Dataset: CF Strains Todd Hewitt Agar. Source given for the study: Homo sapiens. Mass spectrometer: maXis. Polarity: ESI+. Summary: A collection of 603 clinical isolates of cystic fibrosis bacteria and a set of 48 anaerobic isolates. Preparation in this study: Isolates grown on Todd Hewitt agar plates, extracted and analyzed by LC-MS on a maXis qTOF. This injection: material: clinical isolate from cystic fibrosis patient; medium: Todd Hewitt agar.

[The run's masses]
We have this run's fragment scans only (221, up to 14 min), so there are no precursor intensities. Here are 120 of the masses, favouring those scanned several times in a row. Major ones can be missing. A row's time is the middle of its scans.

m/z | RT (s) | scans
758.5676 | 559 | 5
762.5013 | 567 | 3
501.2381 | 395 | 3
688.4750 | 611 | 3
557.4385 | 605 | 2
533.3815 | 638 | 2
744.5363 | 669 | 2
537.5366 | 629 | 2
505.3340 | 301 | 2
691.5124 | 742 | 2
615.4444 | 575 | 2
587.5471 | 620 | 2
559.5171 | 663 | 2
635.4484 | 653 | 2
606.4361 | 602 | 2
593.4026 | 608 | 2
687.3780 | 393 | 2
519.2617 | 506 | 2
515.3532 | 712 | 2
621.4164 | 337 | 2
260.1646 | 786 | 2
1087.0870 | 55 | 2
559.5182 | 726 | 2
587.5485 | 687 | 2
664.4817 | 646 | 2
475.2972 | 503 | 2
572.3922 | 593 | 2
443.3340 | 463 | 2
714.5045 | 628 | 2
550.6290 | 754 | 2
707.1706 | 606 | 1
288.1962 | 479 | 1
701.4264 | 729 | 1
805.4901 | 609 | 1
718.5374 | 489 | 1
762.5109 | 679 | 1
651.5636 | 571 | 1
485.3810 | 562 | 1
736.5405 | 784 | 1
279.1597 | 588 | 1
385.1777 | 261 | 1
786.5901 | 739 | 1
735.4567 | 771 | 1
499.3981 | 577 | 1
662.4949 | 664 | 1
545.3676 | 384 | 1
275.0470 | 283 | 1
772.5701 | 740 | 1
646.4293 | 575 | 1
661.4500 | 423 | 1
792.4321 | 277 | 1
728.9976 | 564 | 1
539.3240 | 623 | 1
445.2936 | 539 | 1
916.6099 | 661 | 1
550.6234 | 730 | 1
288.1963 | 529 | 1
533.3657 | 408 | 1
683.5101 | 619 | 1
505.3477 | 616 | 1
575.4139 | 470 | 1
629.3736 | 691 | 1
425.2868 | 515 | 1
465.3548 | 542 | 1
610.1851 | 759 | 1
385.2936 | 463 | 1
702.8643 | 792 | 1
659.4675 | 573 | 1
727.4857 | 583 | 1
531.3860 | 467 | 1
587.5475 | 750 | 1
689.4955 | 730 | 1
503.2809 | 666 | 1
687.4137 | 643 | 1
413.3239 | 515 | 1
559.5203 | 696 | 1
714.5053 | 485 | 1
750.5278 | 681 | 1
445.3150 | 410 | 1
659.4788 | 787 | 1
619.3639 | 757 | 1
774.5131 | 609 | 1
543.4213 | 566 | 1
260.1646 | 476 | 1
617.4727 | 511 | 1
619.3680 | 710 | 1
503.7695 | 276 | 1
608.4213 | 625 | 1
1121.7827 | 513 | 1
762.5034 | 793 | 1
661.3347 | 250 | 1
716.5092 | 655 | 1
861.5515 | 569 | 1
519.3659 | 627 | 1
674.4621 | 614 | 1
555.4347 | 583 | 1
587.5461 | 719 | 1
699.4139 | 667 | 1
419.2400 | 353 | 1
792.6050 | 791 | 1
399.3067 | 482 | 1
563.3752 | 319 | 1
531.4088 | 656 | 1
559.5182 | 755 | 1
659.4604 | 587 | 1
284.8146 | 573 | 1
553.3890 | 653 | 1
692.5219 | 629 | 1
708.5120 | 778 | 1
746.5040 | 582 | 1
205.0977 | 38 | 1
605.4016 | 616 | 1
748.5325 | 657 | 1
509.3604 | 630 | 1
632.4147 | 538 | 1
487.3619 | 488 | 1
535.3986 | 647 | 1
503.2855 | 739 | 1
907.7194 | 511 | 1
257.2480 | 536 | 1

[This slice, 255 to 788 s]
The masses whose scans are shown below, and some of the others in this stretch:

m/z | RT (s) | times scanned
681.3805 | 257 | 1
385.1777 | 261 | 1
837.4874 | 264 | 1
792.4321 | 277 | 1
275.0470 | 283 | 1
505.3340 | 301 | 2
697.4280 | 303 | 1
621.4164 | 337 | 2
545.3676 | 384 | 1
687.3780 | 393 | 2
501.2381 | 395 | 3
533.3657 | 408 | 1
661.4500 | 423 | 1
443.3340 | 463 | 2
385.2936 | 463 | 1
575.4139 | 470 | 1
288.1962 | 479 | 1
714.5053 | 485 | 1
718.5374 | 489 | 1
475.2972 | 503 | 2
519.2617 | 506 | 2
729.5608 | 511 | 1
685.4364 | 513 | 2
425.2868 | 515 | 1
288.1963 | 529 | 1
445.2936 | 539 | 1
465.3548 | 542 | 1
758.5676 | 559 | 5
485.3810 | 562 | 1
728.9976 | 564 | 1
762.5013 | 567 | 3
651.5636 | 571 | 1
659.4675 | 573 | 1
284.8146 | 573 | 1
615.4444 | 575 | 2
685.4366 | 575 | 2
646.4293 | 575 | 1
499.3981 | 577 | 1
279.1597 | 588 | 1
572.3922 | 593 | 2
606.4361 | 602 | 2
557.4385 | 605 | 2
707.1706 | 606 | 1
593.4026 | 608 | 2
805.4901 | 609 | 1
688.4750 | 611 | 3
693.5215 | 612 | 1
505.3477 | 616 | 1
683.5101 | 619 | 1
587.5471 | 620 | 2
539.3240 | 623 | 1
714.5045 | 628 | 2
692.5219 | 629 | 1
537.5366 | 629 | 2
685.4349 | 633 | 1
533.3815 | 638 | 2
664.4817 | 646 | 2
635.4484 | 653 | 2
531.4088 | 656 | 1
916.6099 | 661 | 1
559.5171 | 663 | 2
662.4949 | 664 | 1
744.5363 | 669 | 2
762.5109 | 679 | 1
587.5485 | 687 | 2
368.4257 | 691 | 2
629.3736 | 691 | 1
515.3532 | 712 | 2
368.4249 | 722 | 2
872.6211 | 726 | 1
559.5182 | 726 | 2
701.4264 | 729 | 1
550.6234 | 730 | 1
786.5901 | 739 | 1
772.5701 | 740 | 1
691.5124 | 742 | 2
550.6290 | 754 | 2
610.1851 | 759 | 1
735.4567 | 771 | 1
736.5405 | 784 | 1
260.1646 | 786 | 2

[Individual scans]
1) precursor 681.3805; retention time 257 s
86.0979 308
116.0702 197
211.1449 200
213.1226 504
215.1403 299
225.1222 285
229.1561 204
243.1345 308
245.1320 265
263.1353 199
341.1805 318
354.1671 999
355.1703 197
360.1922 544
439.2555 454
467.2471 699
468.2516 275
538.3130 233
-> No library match. Formula: undetermined. Small ions: 116.0702 C5H10NO2+.

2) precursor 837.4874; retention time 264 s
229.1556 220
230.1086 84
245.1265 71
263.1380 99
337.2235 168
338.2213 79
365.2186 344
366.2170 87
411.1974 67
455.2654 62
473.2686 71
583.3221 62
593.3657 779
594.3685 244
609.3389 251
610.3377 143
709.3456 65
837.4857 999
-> Ion formula probably C43H65N8O9+. Another ion of the same compound would help confirm this. Confidence 0.50.
Annotated peaks:
- 837.4857 precursor
- 366.2170 C22H28N3O2+
- 338.2213 C21H28N3O+
- 263.1380 C14H19N2O3+
- 229.1556 C11H21N2O3+

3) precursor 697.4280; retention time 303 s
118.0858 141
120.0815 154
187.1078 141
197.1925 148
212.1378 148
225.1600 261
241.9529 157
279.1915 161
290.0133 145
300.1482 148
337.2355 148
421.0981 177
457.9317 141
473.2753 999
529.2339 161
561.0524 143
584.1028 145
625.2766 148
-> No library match. Formula: undetermined. Small ions: 120.0815 C8H10N+, 118.0858 C5H12NO2+.

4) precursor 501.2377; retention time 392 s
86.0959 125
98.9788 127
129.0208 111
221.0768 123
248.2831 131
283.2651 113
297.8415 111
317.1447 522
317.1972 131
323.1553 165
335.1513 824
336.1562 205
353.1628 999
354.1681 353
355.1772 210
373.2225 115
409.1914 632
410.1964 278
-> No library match. Formula: undetermined. Losses from the precursor: C6H10O4 to 355.1772. Small ions: 86.0959 C5H12N+.

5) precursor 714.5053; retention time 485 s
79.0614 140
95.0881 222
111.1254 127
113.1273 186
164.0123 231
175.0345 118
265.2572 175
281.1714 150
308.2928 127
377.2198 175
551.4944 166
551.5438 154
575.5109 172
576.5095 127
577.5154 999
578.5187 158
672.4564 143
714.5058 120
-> Ion formula probably C39H73NO8P+. This scan alone may not settle the call.

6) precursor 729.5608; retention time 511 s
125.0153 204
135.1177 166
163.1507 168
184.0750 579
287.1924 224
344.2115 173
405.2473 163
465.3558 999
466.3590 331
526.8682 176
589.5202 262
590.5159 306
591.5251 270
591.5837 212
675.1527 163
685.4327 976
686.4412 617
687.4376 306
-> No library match. Formula: undetermined. Small ions: 135.1177 C10H15+.

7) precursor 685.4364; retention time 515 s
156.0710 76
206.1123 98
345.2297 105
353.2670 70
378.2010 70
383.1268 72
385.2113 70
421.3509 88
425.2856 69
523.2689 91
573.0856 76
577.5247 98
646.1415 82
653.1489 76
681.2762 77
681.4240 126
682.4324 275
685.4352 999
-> Composition C42H63NaO4P+; not identified further. Another ion of the same compound would help confirm this.

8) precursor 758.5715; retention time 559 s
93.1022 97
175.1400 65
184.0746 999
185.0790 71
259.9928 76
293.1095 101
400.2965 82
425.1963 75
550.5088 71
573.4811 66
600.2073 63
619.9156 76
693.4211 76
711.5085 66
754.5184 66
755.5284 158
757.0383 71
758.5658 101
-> Probably PC 34:2, C42H80NO8P, as [M+H]+. Confidence 0.75.
Annotated peaks:
- 758.5658 precursor
- 573.4811 C37H65O4+

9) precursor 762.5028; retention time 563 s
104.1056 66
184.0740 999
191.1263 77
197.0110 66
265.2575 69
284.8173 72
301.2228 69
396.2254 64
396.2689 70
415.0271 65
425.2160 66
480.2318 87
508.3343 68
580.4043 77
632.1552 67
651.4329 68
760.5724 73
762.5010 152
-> Ion formula probably C43H73NO8P+. This scan alone may not settle the call. Confidence 0.68.
Annotated peaks:
- 762.5010 precursor
- 651.4329 C37H64O7P+
- 508.3343 C25H51NO7P+
- 396.2689 C29H34N+
- 191.1263 C9H19O4+
- 104.1056 C5H14NO+

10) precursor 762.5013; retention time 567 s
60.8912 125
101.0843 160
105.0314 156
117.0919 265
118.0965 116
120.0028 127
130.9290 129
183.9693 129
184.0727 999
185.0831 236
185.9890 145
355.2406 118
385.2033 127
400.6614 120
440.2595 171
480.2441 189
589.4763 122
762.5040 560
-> Ion formula probably C43H73NO8P+. This scan alone may not settle the call. Confidence 0.69.
Annotated peaks:
- 762.5040 precursor
- 184.0727 C5H15NO4P+
- 117.0919 C6H13O2+

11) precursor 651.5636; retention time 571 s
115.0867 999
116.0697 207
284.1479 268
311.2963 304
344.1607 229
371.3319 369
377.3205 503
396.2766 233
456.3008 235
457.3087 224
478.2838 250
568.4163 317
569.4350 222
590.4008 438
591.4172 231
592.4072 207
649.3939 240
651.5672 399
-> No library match. Formula: undetermined. Small ions: 116.0697 C5H10NO2+, 115.0867 C5H11N2O+.

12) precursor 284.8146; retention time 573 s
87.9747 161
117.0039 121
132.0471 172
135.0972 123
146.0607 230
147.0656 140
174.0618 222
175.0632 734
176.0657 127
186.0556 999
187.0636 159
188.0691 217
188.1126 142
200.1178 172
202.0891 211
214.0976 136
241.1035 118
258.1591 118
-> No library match. Formula: undetermined.

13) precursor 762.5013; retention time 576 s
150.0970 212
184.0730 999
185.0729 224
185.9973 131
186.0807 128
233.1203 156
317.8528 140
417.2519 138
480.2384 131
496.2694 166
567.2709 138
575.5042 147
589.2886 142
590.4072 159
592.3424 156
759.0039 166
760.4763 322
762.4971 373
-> Ion formula probably C43H73NO8P+. This scan alone may not settle the call.

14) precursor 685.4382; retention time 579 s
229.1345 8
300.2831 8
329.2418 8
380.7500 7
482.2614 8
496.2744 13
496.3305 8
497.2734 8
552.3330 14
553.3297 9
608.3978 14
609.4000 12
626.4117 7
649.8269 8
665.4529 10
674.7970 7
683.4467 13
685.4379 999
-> Composition C42H63NaO4P+; not identified further. Another ion of the same compound would help confirm this.

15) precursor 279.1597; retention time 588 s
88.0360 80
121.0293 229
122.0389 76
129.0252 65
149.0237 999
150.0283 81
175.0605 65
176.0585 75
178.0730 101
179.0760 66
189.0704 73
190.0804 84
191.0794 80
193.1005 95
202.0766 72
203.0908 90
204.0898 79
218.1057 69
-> C16H23O4+; most likely C16H22O4 as [M+H]+. No structure assigned. Confidence 0.85. Likely class: Benzene and substituted derivatives.
Annotated peaks:
- 193.1005 C15H13+
- 149.0237 C8H5O3+
- 121.0293 C7H5O2+
Ranked candidates for C16H22O4 [M+H]+:
- 0.25 Dibutyl phthalate, CCCCOC(=O)c1ccccc1C(=O)OCCCC
- 0.03 Diisobutyl phthalate, CC(C)COC(=O)c1ccccc1C(=O)OCC(C)C
- 0.72 none of these

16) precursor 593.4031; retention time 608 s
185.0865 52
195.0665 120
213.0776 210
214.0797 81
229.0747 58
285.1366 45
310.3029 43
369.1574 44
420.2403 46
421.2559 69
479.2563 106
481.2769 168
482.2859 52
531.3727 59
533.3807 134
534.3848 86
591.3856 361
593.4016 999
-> C32H58NaO8+; most likely C32H58O8 as [M+Na]+. No structure assigned.

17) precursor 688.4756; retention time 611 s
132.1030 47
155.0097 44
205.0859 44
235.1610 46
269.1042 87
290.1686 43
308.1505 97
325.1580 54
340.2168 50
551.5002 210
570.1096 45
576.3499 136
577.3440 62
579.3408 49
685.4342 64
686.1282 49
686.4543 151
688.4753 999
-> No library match. Formula: undetermined.

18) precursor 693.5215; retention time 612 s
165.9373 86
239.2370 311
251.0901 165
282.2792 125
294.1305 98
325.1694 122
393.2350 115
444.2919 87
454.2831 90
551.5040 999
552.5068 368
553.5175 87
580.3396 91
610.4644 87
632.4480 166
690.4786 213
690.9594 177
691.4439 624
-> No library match. Formula: undetermined.

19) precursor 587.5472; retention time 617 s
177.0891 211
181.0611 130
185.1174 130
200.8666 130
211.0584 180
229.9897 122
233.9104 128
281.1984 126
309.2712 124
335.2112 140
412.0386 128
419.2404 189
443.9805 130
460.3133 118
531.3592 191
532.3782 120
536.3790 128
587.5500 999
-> Ion formula probably C36H72N2NaO2+. Another ion of the same compound would help confirm this. Much of the strong signal is not assigned to this ion.

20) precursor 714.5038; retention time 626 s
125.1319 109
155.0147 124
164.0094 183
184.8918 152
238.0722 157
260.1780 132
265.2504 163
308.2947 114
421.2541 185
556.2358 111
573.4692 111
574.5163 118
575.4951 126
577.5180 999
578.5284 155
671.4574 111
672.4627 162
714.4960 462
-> Tentatively the lipid PE 32:0 (C37H74NO8P, [M+Na]+). Another ion of the same compound would help confirm this. Confidence 0.57.
Annotated peaks:
- 714.4960 precursor
- 671.4574 C35H69NaO8P+
- 578.5284 C33H73NO4P+
- 574.5163 C35H69NNaO3+
- 308.2947 C20H38NO+
- 125.1319 C9H17+

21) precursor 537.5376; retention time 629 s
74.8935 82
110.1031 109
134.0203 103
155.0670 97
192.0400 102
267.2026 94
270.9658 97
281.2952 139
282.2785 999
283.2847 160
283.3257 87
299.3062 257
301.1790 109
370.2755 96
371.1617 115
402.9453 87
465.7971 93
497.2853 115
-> Ion formula probably C34H69N2O2+. This scan alone may not settle the call. Confidence 0.84.
Annotated peaks:
- 299.3062 C18H39N2O+
- 282.2785 C18H36NO+
- 281.2952 C18H37N2+
Ranked candidates for C34H68N2O2 [M+H]+:
- 0.15 N-[2-(hexadecanoylamino)ethyl]hexadecanamide, CCCCCCCCCCCCCCCC(=O)NCCNC(=O)CCCCCCCCCCCCCCC
- 0.03 2-hexyl-N-[2-(2-hexyldecanoylamino)ethyl]decanamide, CCCCCCCCC(CCCCCC)C(=O)NCCNC(=O)C(CCCCCC)CCCCCCCC
- 0.82 none of these

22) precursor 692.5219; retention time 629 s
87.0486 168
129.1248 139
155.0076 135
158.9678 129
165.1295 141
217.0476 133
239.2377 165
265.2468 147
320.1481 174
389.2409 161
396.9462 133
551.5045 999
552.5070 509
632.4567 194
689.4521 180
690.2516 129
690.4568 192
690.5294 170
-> Elutes with scan 20, and the two masses fit one molecule, C37H74NO8P, as [M+Na]+ there and [M+H]+ here. PE 32:0, C37H74NO8P, [M+H]+; phosphatidylethanolamine by its class-specific fragments.
Annotated peaks:
- 551.5045 C35H67O4+
- 389.2409 C20H38O5P+
- 239.2377 C16H31O+
- 158.9678 CH4O7P+

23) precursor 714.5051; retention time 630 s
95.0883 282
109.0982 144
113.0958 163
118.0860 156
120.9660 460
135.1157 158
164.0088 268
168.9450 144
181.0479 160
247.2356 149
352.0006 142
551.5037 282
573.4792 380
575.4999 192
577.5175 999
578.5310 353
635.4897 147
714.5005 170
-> Comes out with scan 22, and together they fit one molecule, C37H74NO8P, as [M+H]+ there and [M+Na]+ here. The ion is then C37H74NNaO8P+.
Annotated peaks:
- 714.5005 precursor
- 575.4999 C35H68NaO4+
- 135.1157 C10H15+
- 118.0860 C5H12NO2+
- 113.0958 C7H13O+

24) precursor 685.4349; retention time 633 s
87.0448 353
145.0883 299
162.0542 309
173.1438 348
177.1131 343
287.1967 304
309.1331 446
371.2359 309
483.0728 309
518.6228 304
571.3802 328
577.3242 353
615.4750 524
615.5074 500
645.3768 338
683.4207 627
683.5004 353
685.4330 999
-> Ion formula probably C42H63NaO4P+. Another ion of the same compound would help confirm this. Much of the strong signal is not assigned to this ion.

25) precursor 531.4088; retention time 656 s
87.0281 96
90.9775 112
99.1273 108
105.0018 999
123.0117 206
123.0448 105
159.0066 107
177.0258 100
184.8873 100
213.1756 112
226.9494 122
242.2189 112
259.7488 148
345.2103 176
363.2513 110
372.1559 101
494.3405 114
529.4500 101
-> C30H59O5S+; most likely C30H58O5S as [M+H]+. No structure assigned.

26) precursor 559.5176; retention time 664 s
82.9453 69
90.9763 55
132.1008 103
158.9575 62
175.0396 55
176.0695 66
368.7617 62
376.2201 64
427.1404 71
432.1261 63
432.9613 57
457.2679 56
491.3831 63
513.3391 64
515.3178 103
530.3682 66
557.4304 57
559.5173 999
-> Ion formula probably C34H68N2NaO2+. Another ion of the same compound would help confirm this.

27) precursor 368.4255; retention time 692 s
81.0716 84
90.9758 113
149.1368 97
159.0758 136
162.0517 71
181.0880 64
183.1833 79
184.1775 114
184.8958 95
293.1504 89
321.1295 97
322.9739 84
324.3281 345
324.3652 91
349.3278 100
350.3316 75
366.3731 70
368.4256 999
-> Ion formula probably C25H54N+. This scan alone may not settle the call.

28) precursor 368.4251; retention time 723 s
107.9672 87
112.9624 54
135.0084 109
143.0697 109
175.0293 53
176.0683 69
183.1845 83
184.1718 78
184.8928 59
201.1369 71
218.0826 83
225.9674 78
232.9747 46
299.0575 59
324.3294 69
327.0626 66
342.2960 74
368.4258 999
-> Ion formula probably C25H54N+. This scan alone may not settle the call.

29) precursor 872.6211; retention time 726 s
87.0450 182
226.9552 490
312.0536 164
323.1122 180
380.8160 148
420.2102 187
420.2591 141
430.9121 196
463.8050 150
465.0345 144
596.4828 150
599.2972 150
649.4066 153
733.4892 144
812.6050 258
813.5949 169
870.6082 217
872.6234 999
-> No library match. Formula: undetermined. Small ions: 87.0450 C4H7O2+.

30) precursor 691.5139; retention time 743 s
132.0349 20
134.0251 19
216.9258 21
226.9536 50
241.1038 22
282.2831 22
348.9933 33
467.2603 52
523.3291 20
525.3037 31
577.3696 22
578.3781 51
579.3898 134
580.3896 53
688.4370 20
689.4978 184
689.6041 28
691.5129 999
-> Ion formula probably C39H72NaO8+. Another ion of the same compound would help confirm this.

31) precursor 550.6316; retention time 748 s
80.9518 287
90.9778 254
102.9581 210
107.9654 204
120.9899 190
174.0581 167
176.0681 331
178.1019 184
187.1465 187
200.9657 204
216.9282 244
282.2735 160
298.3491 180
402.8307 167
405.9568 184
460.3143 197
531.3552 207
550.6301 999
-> Ion formula probably C38H80N+. This scan alone may not settle the call. Much of the strong signal is not assigned to this ion.

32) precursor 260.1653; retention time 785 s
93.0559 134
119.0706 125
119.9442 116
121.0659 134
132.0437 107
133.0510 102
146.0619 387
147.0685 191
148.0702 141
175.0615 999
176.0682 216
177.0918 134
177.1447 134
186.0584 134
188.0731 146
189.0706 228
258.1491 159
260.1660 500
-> C16H22NO2+; most likely C16H21NO2 as [M+H]+. No structure assigned.

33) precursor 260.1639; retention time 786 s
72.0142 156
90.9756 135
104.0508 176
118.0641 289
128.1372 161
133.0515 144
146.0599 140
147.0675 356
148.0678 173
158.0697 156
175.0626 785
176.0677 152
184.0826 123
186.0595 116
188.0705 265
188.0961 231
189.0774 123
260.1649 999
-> [M+H]+ of C16H21NO2; probably 2-heptyl-3-hydroxy-4(1H)-Quinolone, CCCCCCCc1nc2ccccc2c(O)c1O or a near isomer. Confidence 0.75. Likely class: Quinolines and derivatives.
Annotated peaks:
- 260.1649 precursor
- 188.0705 C11H10NO2+
- 146.0599 C9H8NO+
- 118.0641 C8H8N+
Ranked candidates for C16H21NO2 [M+H]+:
- 0.43 2-heptyl-3-hydroxy-4(1H)-Quinolone, CCCCCCCc1nc2ccccc2c(O)c1O
- 0.57 none of these

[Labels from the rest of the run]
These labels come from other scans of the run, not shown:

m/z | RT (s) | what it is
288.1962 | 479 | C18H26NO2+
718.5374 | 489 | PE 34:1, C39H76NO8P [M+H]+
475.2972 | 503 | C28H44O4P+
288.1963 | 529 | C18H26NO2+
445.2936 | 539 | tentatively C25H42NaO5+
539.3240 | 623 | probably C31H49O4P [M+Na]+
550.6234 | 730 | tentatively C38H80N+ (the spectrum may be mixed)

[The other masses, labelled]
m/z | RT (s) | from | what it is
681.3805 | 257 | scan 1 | unlabelled
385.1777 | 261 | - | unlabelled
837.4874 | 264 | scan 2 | tentatively C43H65N8O9+
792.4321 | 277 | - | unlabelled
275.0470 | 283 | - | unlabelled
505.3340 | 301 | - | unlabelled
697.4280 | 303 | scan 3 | unlabelled
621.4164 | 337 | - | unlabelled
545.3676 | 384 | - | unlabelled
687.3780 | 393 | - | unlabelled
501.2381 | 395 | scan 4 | unlabelled
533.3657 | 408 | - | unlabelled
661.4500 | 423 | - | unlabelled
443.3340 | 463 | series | likely a PEG-type polymer or detergent, one of a series 44.026 Da apart in neutral mass
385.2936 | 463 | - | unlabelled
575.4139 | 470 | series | likely a PEG-type polymer or detergent, one of a series 44.026 Da apart in neutral mass
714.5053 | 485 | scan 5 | tentatively C39H73NO8P+
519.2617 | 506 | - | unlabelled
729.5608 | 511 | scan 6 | unlabelled
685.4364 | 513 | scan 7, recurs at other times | probably C42H63NaO4P+ (perhaps background, or a peak's tail)
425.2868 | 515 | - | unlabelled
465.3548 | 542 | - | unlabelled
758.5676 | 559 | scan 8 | likely PC 34:2, C42H80NO8P [M+H]+
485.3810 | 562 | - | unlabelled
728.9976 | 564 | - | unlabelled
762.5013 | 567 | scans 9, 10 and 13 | tentatively C43H73NO8P+
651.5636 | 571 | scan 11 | unlabelled
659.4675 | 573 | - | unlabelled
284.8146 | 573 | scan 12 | unlabelled
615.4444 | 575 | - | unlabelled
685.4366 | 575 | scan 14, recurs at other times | probably C42H63NaO4P+ (perhaps background, or a peak's tail)
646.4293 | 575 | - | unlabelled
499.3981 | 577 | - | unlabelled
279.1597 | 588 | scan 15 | probably C16H22O4 [M+H]+
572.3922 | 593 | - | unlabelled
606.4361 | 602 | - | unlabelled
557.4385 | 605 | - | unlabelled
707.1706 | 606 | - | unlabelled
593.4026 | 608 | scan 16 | probably C32H58O8 [M+Na]+
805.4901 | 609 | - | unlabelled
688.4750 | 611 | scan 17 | unlabelled
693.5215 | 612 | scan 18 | unlabelled
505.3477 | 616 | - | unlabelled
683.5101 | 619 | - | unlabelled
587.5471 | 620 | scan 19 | tentatively C36H72N2NaO2+ (the spectrum may be mixed)
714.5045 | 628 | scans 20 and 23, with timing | probably [M+Na]+ of the molecule that gives 692.5219 (PE 32:0)
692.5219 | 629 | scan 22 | PE 32:0, C37H74NO8P [M+H]+
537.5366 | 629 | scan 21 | tentatively C34H69N2O2+
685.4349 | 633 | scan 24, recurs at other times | tentatively C42H63NaO4P+ (the spectrum may be mixed) (perhaps background, or a peak's tail)
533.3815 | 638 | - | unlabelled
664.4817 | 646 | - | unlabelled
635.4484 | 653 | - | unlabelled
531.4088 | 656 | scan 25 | probably C30H58O5S [M+H]+
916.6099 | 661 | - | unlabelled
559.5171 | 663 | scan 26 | tentatively C34H68N2NaO2+
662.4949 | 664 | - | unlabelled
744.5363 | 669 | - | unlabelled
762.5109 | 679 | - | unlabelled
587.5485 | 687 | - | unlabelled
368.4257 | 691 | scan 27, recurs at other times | tentatively C25H54N+ (perhaps background, or a peak's tail)
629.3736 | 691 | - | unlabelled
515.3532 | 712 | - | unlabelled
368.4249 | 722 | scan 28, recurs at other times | tentatively C25H54N+ (perhaps background, or a peak's tail)
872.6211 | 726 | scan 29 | unlabelled
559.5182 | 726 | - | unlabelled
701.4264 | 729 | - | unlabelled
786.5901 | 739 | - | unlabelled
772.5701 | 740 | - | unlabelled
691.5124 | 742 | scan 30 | tentatively C39H72NaO8+
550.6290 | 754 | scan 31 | tentatively C38H80N+ (the spectrum may be mixed)
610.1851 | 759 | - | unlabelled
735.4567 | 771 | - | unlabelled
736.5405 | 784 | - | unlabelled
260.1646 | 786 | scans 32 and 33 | likely 2-heptyl-3-hydroxy-4(1H)-Quinolone or an isomer, C16H21NO2 [M+H]+

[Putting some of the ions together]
- At 629 s, 2 masses probably come from one molecule, PE 32:0 (C37H74NO8P): 692.5219 [M+H]+ and 714.5045 [M+Na]+.